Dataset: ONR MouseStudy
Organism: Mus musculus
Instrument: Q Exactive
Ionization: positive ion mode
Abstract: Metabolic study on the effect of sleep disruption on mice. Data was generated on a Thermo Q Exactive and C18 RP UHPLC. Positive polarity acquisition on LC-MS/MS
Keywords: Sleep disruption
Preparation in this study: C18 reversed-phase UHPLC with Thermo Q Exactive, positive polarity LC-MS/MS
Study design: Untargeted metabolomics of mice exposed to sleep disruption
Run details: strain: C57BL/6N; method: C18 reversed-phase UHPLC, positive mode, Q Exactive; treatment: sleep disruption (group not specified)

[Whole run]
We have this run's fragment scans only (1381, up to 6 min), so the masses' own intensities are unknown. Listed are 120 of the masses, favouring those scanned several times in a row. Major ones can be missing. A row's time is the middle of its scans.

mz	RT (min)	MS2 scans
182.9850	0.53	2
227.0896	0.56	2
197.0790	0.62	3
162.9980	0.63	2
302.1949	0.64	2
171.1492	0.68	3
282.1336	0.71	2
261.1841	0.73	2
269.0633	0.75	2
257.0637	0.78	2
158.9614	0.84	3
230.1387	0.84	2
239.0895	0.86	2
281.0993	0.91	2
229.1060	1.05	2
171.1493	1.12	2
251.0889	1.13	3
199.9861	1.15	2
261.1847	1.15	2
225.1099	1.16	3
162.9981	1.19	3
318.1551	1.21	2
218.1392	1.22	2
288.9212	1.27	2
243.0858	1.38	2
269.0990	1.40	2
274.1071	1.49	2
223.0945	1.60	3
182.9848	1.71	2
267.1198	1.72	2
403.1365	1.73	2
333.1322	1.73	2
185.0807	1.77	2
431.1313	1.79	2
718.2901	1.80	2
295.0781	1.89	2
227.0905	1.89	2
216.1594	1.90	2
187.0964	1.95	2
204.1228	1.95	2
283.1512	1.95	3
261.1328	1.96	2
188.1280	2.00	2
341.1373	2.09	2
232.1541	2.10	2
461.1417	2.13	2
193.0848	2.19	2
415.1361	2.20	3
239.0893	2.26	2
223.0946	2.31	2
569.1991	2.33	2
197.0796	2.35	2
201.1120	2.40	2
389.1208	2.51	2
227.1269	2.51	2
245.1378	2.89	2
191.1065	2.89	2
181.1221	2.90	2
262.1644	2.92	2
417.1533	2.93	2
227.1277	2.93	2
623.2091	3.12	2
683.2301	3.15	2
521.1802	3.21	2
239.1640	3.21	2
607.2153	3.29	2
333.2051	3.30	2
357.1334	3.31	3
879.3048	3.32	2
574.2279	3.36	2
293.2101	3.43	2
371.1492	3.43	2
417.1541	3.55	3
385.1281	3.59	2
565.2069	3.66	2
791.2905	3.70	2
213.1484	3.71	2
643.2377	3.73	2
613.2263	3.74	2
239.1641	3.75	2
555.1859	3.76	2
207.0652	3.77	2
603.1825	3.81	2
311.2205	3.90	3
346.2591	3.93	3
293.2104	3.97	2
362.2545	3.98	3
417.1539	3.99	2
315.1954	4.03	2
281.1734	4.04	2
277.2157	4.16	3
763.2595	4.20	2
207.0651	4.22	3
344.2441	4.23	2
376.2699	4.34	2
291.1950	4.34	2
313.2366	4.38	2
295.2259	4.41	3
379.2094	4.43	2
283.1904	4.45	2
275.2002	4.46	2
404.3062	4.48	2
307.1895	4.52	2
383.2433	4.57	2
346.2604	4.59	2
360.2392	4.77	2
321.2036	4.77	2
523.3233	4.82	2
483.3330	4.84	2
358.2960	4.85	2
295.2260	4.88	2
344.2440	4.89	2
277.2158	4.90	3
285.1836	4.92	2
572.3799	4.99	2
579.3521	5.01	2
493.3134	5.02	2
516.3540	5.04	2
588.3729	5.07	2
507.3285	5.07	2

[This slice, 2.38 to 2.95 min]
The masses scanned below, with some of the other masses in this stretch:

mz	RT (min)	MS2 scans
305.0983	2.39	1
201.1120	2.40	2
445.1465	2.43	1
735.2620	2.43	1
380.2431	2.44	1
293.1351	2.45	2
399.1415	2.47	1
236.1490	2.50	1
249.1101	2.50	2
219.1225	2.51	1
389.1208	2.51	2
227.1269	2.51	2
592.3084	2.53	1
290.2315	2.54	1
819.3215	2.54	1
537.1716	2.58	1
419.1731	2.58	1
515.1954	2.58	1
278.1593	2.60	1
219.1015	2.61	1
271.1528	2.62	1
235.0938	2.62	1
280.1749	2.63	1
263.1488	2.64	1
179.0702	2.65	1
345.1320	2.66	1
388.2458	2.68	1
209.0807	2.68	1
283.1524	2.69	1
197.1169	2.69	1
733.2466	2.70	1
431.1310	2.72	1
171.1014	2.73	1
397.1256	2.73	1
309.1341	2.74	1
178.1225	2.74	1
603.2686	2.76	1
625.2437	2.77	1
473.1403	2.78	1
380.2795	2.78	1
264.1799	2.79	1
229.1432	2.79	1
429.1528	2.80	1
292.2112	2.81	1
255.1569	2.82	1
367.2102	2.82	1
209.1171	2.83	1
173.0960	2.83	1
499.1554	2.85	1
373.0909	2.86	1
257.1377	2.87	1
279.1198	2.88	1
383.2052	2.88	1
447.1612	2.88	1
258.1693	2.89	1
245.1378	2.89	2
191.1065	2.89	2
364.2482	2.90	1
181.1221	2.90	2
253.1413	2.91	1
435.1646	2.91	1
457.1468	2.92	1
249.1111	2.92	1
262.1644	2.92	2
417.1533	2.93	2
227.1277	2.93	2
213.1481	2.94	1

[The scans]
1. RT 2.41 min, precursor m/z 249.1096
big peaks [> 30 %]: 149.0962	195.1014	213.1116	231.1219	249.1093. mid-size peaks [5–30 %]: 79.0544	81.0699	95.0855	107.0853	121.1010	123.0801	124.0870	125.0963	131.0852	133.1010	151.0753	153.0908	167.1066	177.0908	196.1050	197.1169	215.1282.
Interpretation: Ion formula probably C12H18NaO4+. (p = 0.65).
Peak assignments: 79.0544 C6H7+ (loss of C6H11NaO4) | 81.0699 C6H9+ (loss of C6H9NaO4) | 95.0855 C7H11+ (loss of C5H7NaO4) | 107.0853 C8H11+ (loss of C4H7NaO4) | 121.1010 C9H13+ (loss of C3H5NaO4) | 123.0801 C8H11O+ (loss of C4H7NaO3) | 125.0963 C8H13O+ (loss of C4H5NaO3) | 131.0852 C10H11+ | 133.1010 C10H13+ (loss of C2H5NaO4) | 149.0962 C10H13O+ (loss of C2H5NaO3) | 151.0753 C9H11O2+ (loss of C3H7NaO2) | 153.0908 C9H13O2+ (loss of C3H5NaO2) | 167.1066 C10H15O2+ (loss of C2H3NaO2) | 177.0908 C11H13O2+ | 195.1014 C11H15O3+ (loss of CH3NaO) | 197.1169 C11H17O3+ (loss of CHNaO) | 213.1116 C11H17O4+ (loss of CHNa) | 249.1093 C12H18NaO4+ precursor

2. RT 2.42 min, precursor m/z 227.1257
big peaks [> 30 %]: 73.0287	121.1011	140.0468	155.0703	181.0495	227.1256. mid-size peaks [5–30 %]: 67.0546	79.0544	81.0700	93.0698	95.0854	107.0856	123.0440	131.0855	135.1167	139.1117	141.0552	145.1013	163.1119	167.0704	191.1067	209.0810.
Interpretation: Small ions: 135.1167 C10H15+, 95.0854 C7H11+, 73.0287 C3H5O2+. Formula: undetermined. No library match.

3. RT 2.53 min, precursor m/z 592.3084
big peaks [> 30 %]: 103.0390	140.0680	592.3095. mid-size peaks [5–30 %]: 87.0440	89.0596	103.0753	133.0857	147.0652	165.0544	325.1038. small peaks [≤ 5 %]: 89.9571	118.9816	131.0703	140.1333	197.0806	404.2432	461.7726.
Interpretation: Small ions: 103.0390 C4H7O3+, 89.0596 C4H9O2+, 87.0440 C4H7O2+. Possible markers: 89.0596 (polyethylene glycol unit). Formula candidates: C29H47NNaO10+, score 0.16. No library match.

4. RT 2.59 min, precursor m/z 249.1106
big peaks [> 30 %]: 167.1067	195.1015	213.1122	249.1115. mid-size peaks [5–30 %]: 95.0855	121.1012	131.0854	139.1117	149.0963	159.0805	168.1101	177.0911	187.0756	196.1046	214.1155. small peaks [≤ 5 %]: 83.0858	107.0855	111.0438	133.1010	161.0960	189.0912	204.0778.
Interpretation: Ion formula C14H17O4+; adduct and structure open. (p = 1.00).
Peak assignments: 95.0855 C7H11+ (loss of C7H6O4) | 121.1012 C9H13+ (loss of C5H4O4) | 131.0854 C10H11+ (loss of C4H6O4) | 149.0963 C10H13O+ (loss of C4H4O3) | 159.0805 C11H11O+ (loss of C3H6O3) | 161.0960 C11H13O+ (loss of C3H4O3) | 167.1067 C10H15O2+ (loss of C4H2O2) | 177.0911 C11H13O2+ (loss of C3H4O2) | 187.0756 C12H11O2+ (loss of C2H6O2) | 195.1015 C11H15O3+ (loss of C3H2O) | 249.1115 C14H17O4+ precursor

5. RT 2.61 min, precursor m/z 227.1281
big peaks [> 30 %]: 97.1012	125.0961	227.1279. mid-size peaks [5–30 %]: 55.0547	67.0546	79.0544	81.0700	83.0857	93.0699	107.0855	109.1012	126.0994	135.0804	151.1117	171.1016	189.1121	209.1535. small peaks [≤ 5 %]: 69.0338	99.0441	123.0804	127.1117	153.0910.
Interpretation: Ion formula C12H19O4+; adduct and structure open. (p = 1.00).
Peak assignments: 55.0547 C4H7+ (loss of C8H12O4) | 67.0546 C5H7+ (loss of C7H12O4) | 69.0338 C4H5O+ (loss of C8H14O3) | 79.0544 C6H7+ (loss of C6H12O4) | 81.0700 C6H9+ (loss of C6H10O4) | 83.0857 C6H11+ (loss of C6H8O4) | 93.0699 C7H9+ (loss of C5H10O4) | 97.1012 C7H13+ (loss of C5H6O4) | 99.0441 C5H7O2+ (loss of C7H12O2) | 107.0855 C8H11+ (loss of C4H8O4) | 109.1012 C8H13+ (loss of C4H6O4) | 123.0804 C8H11O+ (loss of C4H8O3) | 125.0961 C8H13O+ (loss of C4H6O3) | 127.1117 C8H15O+ (loss of C4H4O3) | 135.0804 C9H11O+ (loss of C3H8O3) | 151.1117 C10H15O+ (loss of C2H4O3) | 153.0910 C9H13O2+ (loss of C3H6O2) | 171.1016 C9H15O3+ (loss of C3H4O) | 189.1121 C9H17O4+ (loss of C3H2) | 227.1279 C12H19O4+ precursor

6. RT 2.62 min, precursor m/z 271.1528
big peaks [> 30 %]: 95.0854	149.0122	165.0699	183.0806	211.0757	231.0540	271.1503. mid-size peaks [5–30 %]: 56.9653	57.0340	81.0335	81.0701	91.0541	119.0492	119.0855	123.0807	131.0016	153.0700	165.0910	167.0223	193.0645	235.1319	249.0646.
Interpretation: Neutral losses: 2 H2O to 235.1319. Small ions: 119.0855 C9H11+, 95.0854 C7H11+, 91.0541 C7H7+, 81.0701 C6H9+, 57.0340 C3H5O+. Possible markers: 91.0541 (benzyl or tropylium). Formula: undetermined. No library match.

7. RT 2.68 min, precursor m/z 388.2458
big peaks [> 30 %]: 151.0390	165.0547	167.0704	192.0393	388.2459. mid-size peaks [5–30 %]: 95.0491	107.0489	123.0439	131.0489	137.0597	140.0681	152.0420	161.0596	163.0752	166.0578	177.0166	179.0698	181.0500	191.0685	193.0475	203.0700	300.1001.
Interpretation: Likely formula C21H35NO4 ([M+Na]+, ion C21H35NNaO4+). Another ion of the same compound would help confirm this. (p = 0.85).
Peak assignments: 95.0491 C6H7O+ | 107.0489 C7H7O+ | 123.0439 C7H7O2+ | 131.0489 C9H7O+ | 137.0597 C8H9O2+ | 140.0681 C5H11NNaO2+ | 151.0390 C8H7O3+ | 161.0596 C10H9O2+ | 163.0752 C10H11O2+ | 165.0547 C9H9O3+ | 167.0704 C9H11O3+ | 177.0166 C7H6NaO4+ | 179.0698 C10H11O3+ | 181.0500 C9H9O4+ | 191.0685 C9H12NaO3+ (loss of C12H23NO) | 192.0393 C8H9NaO4+• | 193.0475 C8H10NaO4+ (loss of C13H25N) | 203.0700 C12H11O3+ | 388.2459 C21H35NNaO4+ precursor

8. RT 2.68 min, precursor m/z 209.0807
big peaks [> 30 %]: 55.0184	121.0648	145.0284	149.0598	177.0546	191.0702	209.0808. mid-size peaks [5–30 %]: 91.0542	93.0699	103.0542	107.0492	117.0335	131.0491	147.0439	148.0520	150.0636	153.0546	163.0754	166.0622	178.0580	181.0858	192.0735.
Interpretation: Sinapaldehyde, C11H12O4, [M+H]+, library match (level 2). SMILES O(C)c1cc(C=CC=O)cc(OC)c1O. Compound class: Benzenoids > Phenols.
Peak assignments: 55.0184 C3H3O+ (loss of C8H10O3) | 91.0542 C7H7+ benzyl/tropylium | 93.0699 C7H9+ (loss of C4H4O4) | 103.0542 C8H7+ (loss of C3H6O4) | 107.0492 C7H7O+ (loss of C4H6O3) | 117.0335 C8H5O+ (loss of C3H8O3) | 121.0648 C8H9O+ (loss of C3H4O3) | 131.0491 C9H7O+ (loss of C2H6O3) | 145.0284 C9H5O2+ | 147.0439 C9H7O2+ coumaroyl acylium | 149.0598 C9H9O2+ (loss of C2H4O2) | 153.0546 C8H9O3+ (*c1cc(OC)c(O)c(OC)c1) | 177.0546 C10H9O3+ feruloyl acylium | 191.0702 C11H11O3+ (loss of H2O) | 209.0808 C11H13O4+ precursor

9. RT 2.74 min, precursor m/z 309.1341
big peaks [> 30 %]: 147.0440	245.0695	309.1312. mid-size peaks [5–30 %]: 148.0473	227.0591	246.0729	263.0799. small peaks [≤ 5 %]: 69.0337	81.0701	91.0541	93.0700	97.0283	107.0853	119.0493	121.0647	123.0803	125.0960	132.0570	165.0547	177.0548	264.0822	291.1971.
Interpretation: Formula candidates: C17H17N4O2+, score 0.30. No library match.

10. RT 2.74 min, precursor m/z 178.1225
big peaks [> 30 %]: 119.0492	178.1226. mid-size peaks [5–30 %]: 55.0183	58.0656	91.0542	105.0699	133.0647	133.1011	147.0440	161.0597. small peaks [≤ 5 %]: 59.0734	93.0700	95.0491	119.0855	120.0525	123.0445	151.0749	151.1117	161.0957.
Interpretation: Ion formula C11H16NO+; adduct and structure open. (p = 1.00).
Chance of each structure for C11H16NO [M]+: (2-formylphenyl)methyl-trimethylazanium, C[N+](C)(C)Cc1ccccc1C=O (0.16) | trimethyl(phenacyl)azanium, C[N+](C)(C)CC(=O)c1ccccc1 (0.09) | (3-formylphenyl)methyl-trimethylazanium, C[N+](C)(C)Cc1cccc(C=O)c1 (0.06) | something else (0.69)
Peak assignments: 55.0183 C3H3O+ (loss of C8H13N) | 58.0656 C3H8N+ (loss of C8H8O) | 91.0542 C7H7+ (loss of C4H9NO) | 105.0699 C8H9+ (loss of C3H7NO) | 119.0492 C8H7O+ (loss of C3H9N) | 119.0855 C9H11+ (loss of C2H5NO) | 133.0647 C9H9O+ (loss of C2H7N) | 133.1011 C10H13+ (loss of CH3NO) | 161.0957 C11H13O+ (loss of NH3) | 178.1226 C11H16NO+ precursor

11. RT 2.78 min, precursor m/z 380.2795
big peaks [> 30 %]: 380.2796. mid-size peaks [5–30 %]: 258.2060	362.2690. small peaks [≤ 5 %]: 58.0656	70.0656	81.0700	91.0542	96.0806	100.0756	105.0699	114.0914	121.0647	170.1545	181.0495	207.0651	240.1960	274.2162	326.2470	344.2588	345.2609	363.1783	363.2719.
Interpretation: Likely formula C22H37NO4 ([M+H]+, ion C22H38NO4+). (p = 0.95).
Peak assignments: 58.0656 C3H8N+ | 70.0656 C4H8N+ | 81.0700 C6H9+ | 91.0542 C7H7+ | 96.0806 C6H10N+ | 100.0756 C5H10NO+ | 105.0699 C8H9+ | 114.0914 C6H12NO+ | 121.0647 C8H9O+ | 170.1545 C10H20NO+ | 181.0495 C9H9O4+ (loss of C13H29N) | 207.0651 C11H11O4+ | 240.1960 C14H26NO2+ (loss of C8H12O2) | 258.2060 C14H28NO3+ (loss of C8H10O) | 274.2162 C18H28NO+ (loss of C4H10O3) | 326.2470 C22H32NO+ (loss of 3 H2O) | 344.2588 C22H34NO2+ (loss of 2 H2O) | 362.2690 C22H36NO3+ (loss of H2O) | 380.2796 C22H38NO4+ precursor

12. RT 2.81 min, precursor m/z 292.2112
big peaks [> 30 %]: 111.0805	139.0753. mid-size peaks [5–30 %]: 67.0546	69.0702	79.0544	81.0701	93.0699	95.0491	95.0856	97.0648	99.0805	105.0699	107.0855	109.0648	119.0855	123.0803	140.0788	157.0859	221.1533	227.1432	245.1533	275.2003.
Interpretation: Likely formula C14H26O5 ([M+NH4]+, ion C14H30NO5+). (p = 0.91).
Chance of each structure for C14H26O5 [M+NH4]+: CCCCCC(O)C1CC(O)C(CCCC(=O)O)O1 (0.14) | something else (0.86)
Peak assignments: 67.0546 C5H7+ | 69.0702 C5H9+ | 79.0544 C6H7+ | 81.0701 C6H9+ | 93.0699 C7H9+ | 95.0491 C6H7O+ | 95.0856 C7H11+ | 97.0648 C6H9O+ | 99.0805 C6H11O+ (loss of C8H19NO4) | 105.0699 C8H9+ | 107.0855 C8H11+ | 109.0648 C7H9O+ | 111.0805 C7H11O+ | 119.0855 C9H11+ | 123.0803 C8H11O+ | 139.0753 C8H11O2+ | 157.0859 C8H13O3+ | 221.1533 C14H21O2+

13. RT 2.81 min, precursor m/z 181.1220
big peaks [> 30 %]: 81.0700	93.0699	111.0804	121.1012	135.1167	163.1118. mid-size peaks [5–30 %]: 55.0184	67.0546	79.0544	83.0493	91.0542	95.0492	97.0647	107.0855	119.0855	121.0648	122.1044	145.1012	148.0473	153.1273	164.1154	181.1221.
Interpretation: Ion formula C11H17O2+; adduct and structure open. (p = 1.00).
Peak assignments: 55.0184 C3H3O+ (loss of C8H14O) | 67.0546 C5H7+ (loss of C6H10O2) | 79.0544 C6H7+ (loss of C5H10O2) | 81.0700 C6H9+ (loss of C5H8O2) | 83.0493 C5H7O+ (loss of C6H10O) | 91.0542 C7H7+ (loss of C4H10O2) | 93.0699 C7H9+ (loss of C4H8O2) | 95.0492 C6H7O+ (loss of C5H10O) | 97.0647 C6H9O+ (loss of C5H8O) | 107.0855 C8H11+ (loss of C3H6O2) | 111.0804 C7H11O+ (loss of C4H6O) | 119.0855 C9H11+ (loss of C2H6O2) | 121.0648 C8H9O+ (loss of C3H8O) | 121.1012 C9H13+ (loss of C2H4O2) | 135.1167 C10H15+ (loss of CH2O2) | 145.1012 C11H13+ (loss of 2 H2O) | 153.1273 C10H17O+ (loss of CO) | 163.1118 C11H15O+ (loss of H2O) | 181.1221 C11H17O2+ precursor

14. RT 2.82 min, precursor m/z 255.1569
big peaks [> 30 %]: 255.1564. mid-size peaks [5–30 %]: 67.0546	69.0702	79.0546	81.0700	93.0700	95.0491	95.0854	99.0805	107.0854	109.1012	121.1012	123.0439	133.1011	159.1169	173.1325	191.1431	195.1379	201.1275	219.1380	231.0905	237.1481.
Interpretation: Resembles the [M+H-H2O]+ spectrum of FA 18:2;O3 (m/z 311.2217); the precursor differs by -C4H8. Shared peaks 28, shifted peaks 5. That gives C14H23O4+. The scaffold is a hypothesis.
Peak assignments: 67.0546 C5H7+ (loss of C9H16O4) | 69.0702 C5H9+ (loss of C9H14O4) | 79.0546 C6H7+ (loss of C8H16O4) | 81.0700 C6H9+ (loss of C8H14O4) | 93.0700 C7H9+ (loss of C7H14O4) | 95.0491 C6H7O+ (loss of C8H16O3) | 95.0854 C7H11+ (loss of C7H12O4) | 107.0854 C8H11+ (loss of C6H12O4) | 109.1012 C8H13+ (loss of C6H10O4) | 121.1012 C9H13+ (loss of C5H10O4) | 133.1011 C10H13+ (loss of C4H10O4) | 159.1169 C12H15+ | 173.1325 C13H17+ | 195.1379 C12H19O2+ (loss of C2H4O2) | 201.1275 C14H17O+ (loss of 3 H2O) | 219.1380 C14H19O2+ (loss of 2 H2O) | 237.1481 C14H21O3+ (loss of H2O) | 255.1564 C14H23O4+ precursor

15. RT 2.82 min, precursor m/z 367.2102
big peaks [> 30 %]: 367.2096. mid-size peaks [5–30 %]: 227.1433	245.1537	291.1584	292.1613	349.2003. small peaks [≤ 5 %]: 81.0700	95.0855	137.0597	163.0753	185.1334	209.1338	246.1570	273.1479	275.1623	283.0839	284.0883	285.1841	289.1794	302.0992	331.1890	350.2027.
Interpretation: Likely formula C20H30O6 ([M+H]+, ion C20H31O6+). (p = 0.91).
Peak assignments: 81.0700 C6H9+ | 95.0855 C7H11+ | 137.0597 C8H9O2+ | 163.0753 C10H11O2+ | 185.1334 C14H17+ (loss of C6H14O6) | 245.1537 C16H21O2+ (loss of C4H10O4) | 273.1479 C17H21O3+ | 275.1623 C17H23O3+ (loss of C3H8O3) | 285.1841 C19H25O2+ | 289.1794 C18H25O3+ (loss of C2H6O3) | 291.1584 C17H23O4+ (loss of C3H8O2) | 331.1890 C20H27O4+ (loss of 2 H2O) | 349.2003 C20H29O5+ (loss of H2O) | 367.2096 C20H31O6+ precursor

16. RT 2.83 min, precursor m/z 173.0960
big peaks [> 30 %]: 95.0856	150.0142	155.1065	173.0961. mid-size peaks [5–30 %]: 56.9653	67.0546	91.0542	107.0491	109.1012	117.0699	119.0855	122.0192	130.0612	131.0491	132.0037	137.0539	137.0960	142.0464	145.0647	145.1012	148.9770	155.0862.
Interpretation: Ion formula probably C12H13O+.

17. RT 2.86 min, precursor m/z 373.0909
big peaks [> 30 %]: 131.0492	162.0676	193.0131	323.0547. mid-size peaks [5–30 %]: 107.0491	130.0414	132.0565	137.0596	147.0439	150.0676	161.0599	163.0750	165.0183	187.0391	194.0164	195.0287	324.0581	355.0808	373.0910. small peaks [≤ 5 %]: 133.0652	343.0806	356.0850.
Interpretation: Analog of Cleomiscosin A (COc1cc(C2Oc3c(OC)cc4ccc(=O)oc4c3OC2CO)ccc1O); mass difference -14.0157, -CH2. (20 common, 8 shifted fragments) Likely C19H16O8, observed as [M+H]+. Suggests one CH2 fewer (demethylated form or lower homolog). The scaffold is a hypothesis.
Peak assignments: 107.0491 C7H7O+ | 130.0414 C9H6O+• | 131.0492 C9H7O+ | 133.0652 C9H9O+ | 137.0596 C8H9O2+ | 147.0439 C9H7O2+ | 161.0599 C10H9O2+ | 162.0676 C10H10O2+• | 163.0750 C10H11O2+ | 165.0183 C8H5O4+ | 193.0131 C9H5O5+ (loss of C10H12O3) | 195.0287 C9H7O5+ (loss of C10H10O3) | 323.0547 C18H11O6+ | 343.0806 C18H15O7+ (loss of CH2O) | 355.0808 C19H15O7+ (loss of H2O) | 373.0910 C19H17O8+ precursor

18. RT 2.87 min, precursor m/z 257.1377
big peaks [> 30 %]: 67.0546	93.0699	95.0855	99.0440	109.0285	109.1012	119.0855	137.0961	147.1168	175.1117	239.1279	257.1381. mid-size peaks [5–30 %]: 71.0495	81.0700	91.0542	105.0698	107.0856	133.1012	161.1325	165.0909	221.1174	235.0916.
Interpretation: Likely formula C13H20O5 ([M+H]+, ion C13H21O5+). (p = 0.74).
Peak assignments: 67.0546 C5H7+ (loss of C8H14O5) | 71.0495 C4H7O+ (loss of C9H14O4) | 81.0700 C6H9+ (loss of C7H12O5) | 91.0542 C7H7+ (loss of C6H14O5) | 93.0699 C7H9+ (loss of C6H12O5) | 95.0855 C7H11+ (loss of C6H10O5) | 99.0440 C5H7O2+ (loss of C8H14O3) | 105.0698 C8H9+ (loss of C5H12O5) | 107.0856 C8H11+ (loss of C5H10O5) | 109.0285 C6H5O2+ (loss of C7H16O3) | 109.1012 C8H13+ (loss of C5H8O5) | 119.0855 C9H11+ (loss of C4H10O5) | 133.1012 C10H13+ (loss of C3H8O5) | 137.0961 C9H13O+ (loss of C4H8O4) | 147.1168 C11H15+ (loss of C2H6O5) | 161.1325 C12H17+ (loss of CH4O5) | 165.0909 C10H13O2+ (loss of C3H8O3) | 175.1117 C12H15O+ | 221.1174 C13H17O3+ (loss of 2 H2O) | 239.1279 C13H19O4+ (loss of H2O) | 257.1381 C13H21O5+ precursor

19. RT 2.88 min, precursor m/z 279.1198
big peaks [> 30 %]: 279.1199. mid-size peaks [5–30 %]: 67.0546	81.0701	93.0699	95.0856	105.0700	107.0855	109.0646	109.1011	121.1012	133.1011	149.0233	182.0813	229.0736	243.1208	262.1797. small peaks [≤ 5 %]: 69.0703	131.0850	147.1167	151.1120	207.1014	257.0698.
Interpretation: Appears at about the same time as scan 18, and the two masses fit one molecule, C13H20O5, as [M+H]+ there and [M+Na]+ here. That would make the ion C13H20NaO5+.
Peak assignments: 67.0546 C5H7+ | 69.0703 C5H9+ | 81.0701 C6H9+ (loss of C7H11NaO5) | 93.0699 C7H9+ (loss of C6H11NaO5) | 95.0856 C7H11+ (loss of C6H9NaO5) | 105.0700 C8H9+ (loss of C5H11NaO5) | 107.0855 C8H11+ (loss of C5H9NaO5) | 109.0646 C7H9O+ (loss of C6H11NaO4) | 109.1011 C8H13+ (loss of C5H7NaO5) | 121.1012 C9H13+ (loss of C4H7NaO5) | 131.0850 C10H11+ | 133.1011 C10H13+ (loss of C3H7NaO5) | 147.1167 C11H15+ (loss of C2H5NaO5) | 149.0233 C8H5O3+ | 151.1120 C10H15O+ (loss of C3H5NaO4) | 207.1014 C12H15O3+ | 279.1199 C13H20NaO5+ precursor

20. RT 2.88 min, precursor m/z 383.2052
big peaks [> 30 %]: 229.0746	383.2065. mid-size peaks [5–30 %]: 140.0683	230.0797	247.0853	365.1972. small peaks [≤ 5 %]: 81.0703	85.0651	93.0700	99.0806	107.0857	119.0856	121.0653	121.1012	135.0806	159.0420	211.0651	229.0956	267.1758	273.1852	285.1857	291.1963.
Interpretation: Ion formula probably C18H32NaO7+. The call may need more than this one scan.

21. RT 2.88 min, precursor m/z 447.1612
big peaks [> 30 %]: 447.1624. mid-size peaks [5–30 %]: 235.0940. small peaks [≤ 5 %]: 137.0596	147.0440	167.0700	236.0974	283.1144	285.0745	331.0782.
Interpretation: Formula: undetermined. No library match.

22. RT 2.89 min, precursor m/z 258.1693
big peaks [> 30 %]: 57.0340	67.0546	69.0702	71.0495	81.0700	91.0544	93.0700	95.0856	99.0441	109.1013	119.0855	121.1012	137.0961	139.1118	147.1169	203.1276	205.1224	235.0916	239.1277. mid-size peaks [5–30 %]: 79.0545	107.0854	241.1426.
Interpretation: Likely formula C13H20O4 ([M+NH4]+, ion C13H24NO4+). (p = 0.76).
Peak assignments: 57.0340 C3H5O+ | 67.0546 C5H7+ (loss of C8H17NO4) | 69.0702 C5H9+ (loss of C8H15NO4) | 71.0495 C4H7O+ (loss of C9H17NO3) | 79.0545 C6H7+ (loss of C7H17NO4) | 81.0700 C6H9+ (loss of C7H15NO4) | 91.0544 C7H7+ | 93.0700 C7H9+ (loss of C6H15NO4) | 95.0856 C7H11+ (loss of C6H13NO4) | 99.0441 C5H7O2+ (loss of C8H17NO2) | 107.0854 C8H11+ (loss of C5H13NO4) | 109.1013 C8H13+ (loss of C5H11NO4) | 119.0855 C9H11+ | 121.1012 C9H13+ (loss of C4H11NO4) | 137.0961 C9H13O+ (loss of C4H11NO3) | 139.1118 C9H15O+ (loss of C4H9NO3) | 147.1169 C11H15+ | 203.1276 C10H19O4+ (loss of C3H5N) | 205.1224 C13H17O2+ (loss of 2 H2O + NH3) | 241.1426 C13H21O4+ (loss of NH3)

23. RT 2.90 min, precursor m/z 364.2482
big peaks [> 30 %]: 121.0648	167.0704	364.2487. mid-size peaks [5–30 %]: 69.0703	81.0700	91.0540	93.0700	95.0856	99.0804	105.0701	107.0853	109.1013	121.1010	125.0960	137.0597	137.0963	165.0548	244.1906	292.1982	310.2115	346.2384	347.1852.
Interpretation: Ion formula C21H34NO4+; adduct and structure open. (p = 0.97).
Peak assignments: 69.0703 C5H9+ | 81.0700 C6H9+ | 91.0540 C7H7+ | 93.0700 C7H9+ | 95.0856 C7H11+ | 99.0804 C6H11O+ | 105.0701 C8H9+ | 107.0853 C8H11+ | 109.1013 C8H13+ | 121.0648 C8H9O+ | 121.1010 C9H13+ | 125.0960 C8H13O+ | 137.0597 C8H9O2+ | 137.0963 C9H13O+ | 165.0548 C9H9O3+ (loss of C12H25NO) | 167.0704 C9H11O3+ (loss of C12H23NO) | 244.1906 C13H26NO3+ (loss of C8H8O) | 346.2384 C21H32NO3+ (loss of H2O) | 364.2487 C21H34NO4+ precursor

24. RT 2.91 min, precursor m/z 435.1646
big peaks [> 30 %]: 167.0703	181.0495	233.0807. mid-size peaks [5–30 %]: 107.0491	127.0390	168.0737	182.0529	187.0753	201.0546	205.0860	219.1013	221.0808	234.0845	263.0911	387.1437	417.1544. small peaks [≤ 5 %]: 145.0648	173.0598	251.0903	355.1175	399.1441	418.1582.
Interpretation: Likely formula C22H26O9 ([M+H]+, ion C22H27O9+). (p = 0.98). Likely class: Furanoid lignans.
Chance of each structure for C22H26O9 [M+H]+: Ciwujiatone, COc1cc(C(=O)C2COC(c3cc(OC)c(O)c(OC)c3)C2CO)cc(OC)c1O (0.45) | COc1cc(C2OCC3C2COC3(O)c2cc(OC)c(O)c(OC)c2)cc(OC)c1O (in silico) (0.03) | something else (0.52)
Peak assignments: 107.0491 C7H7O+ | 127.0390 C6H7O3+ | 167.0703 C9H11O3+ | 173.0598 C11H9O2+ | 181.0495 C9H9O4+ | 187.0753 C12H11O2+ | 201.0546 C12H9O3+ | 205.0860 C12H13O3+ | 219.1013 C13H15O3+ | 221.0808 C12H13O4+ | 233.0807 C13H13O4+ | 263.0911 C14H15O5+ (loss of C8H12O4) | 387.1437 C21H23O7+ (loss of CH4O2) | 417.1544 C22H25O8+ (loss of H2O)

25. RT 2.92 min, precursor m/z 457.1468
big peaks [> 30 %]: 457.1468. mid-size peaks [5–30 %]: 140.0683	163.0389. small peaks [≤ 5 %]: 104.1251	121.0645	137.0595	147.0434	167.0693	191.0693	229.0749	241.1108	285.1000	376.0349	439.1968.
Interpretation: Elutes with scan 24, and together they fit one molecule, C22H26O9, as [M+H]+ there and [M+Na]+ here. Without that clue: Ion formula probably C24H25O9+. A better scan would help confirm this.

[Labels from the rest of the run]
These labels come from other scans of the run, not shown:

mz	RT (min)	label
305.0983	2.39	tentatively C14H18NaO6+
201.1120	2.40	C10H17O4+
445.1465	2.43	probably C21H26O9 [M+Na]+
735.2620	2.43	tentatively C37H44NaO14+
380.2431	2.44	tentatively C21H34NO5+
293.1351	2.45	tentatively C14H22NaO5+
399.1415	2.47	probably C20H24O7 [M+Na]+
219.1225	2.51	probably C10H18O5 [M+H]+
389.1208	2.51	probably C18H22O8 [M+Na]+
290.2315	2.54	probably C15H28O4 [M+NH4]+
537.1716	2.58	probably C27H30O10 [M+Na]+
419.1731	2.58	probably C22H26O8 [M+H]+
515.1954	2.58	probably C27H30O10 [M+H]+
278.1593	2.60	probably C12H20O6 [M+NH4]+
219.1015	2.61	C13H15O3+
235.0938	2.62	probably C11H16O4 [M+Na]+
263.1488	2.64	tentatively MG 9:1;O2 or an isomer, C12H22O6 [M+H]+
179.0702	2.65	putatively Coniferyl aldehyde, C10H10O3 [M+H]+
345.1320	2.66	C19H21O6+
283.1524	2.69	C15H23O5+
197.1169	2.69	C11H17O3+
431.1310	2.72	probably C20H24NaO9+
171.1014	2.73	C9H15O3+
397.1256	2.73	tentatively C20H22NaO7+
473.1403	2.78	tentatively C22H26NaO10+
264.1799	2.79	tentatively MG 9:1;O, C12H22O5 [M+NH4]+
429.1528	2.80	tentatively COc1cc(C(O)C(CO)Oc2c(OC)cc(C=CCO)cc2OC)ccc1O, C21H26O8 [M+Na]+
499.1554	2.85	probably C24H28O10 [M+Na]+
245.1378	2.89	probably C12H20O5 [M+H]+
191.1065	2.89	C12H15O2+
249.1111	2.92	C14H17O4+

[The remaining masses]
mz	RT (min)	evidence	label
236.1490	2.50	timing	probably [M+NH4]+ of the molecule that gives 219.1225 (C10H18O5)
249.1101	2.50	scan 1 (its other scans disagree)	tentatively C12H18NaO4+
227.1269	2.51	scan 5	C12H19O4+
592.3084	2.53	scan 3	unknown
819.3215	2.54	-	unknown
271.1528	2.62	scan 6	unknown
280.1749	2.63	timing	probably [M+NH4]+ of the molecule that gives 263.1488 (tentatively MG 9:1;O2 or an isomer)
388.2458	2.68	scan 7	probably C21H35NO4 [M+Na]+
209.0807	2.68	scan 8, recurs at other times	putatively Sinapaldehyde, C11H12O4 [M+H]+ (perhaps background, or a peak's tail)
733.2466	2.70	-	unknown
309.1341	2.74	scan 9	unknown
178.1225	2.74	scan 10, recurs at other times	C11H16NO+ (perhaps background, or a peak's tail)
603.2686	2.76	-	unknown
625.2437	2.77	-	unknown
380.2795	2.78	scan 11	probably C22H37NO4 [M+H]+
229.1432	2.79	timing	probably [M+H-H2O]+ of the molecule that gives 264.1799 (tentatively MG 9:1;O)
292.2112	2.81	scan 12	probably C14H26O5 [M+NH4]+
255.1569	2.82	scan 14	C14H23O4+
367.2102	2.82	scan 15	probably C20H30O6 [M+H]+
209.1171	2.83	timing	probably [M+H-2H2O]+ of the molecule that gives 245.1378 (C12H20O5)
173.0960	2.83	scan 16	tentatively C12H13O+
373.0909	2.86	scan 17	probably C19H16O8 [M+H]+
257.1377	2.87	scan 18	probably C13H20O5 [M+H]+
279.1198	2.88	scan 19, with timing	probably [M+Na]+ of the molecule that gives 257.1377 (C13H20O5)
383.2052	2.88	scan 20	tentatively C18H32NaO7+
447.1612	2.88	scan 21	unknown
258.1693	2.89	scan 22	probably C13H20O4 [M+NH4]+
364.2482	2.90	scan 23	C21H34NO4+
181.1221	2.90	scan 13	C11H17O2+
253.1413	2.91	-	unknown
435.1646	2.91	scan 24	probably C22H26O9 [M+H]+
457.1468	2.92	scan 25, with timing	tentatively C24H25O9+, though it may just be [M+Na]+ of the molecule that gives 435.1646 (C22H26O9)
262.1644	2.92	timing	probably [M+NH4]+ of the molecule that gives 245.1378 (C12H20O5)
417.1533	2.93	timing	probably [M+H-H2O]+ of the molecule that gives 435.1646 (C22H26O9)
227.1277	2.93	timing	probably [M+H-H2O]+ of the molecule that gives 245.1378 (C12H20O5)
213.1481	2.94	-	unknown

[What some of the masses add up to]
- At 2.51 min, 2 masses probably come from one molecule, C10H18O5: 219.1225 [M+H]+ and 236.1490 [M+NH4]+.
- At 2.64 min, 2 masses probably come from one molecule, tentatively MG 9:1;O2 or an isomer (C12H22O6): 263.1488 [M+H]+ and 280.1749 [M+NH4]+.
- At 2.79 min, 2 masses probably come from one molecule, tentatively MG 9:1;O (C12H22O5): 264.1799 [M+NH4]+ and 229.1432 [M+H-H2O]+.
- At 2.87 min, 2 masses probably come from one molecule, C13H20O5: 257.1377 [M+H]+ and 279.1198 [M+Na]+.
- At 2.89 min, 4 masses probably come from one molecule, C12H20O5: 245.1378 [M+H]+, 262.1644 [M+NH4]+, 227.1277 [M+H-H2O]+ and 209.1171 [M+H-2H2O]+.
- At 2.91 min, 2 masses probably come from one molecule, C22H26O9: 435.1646 [M+H]+ and 417.1533 [M+H-H2O]+.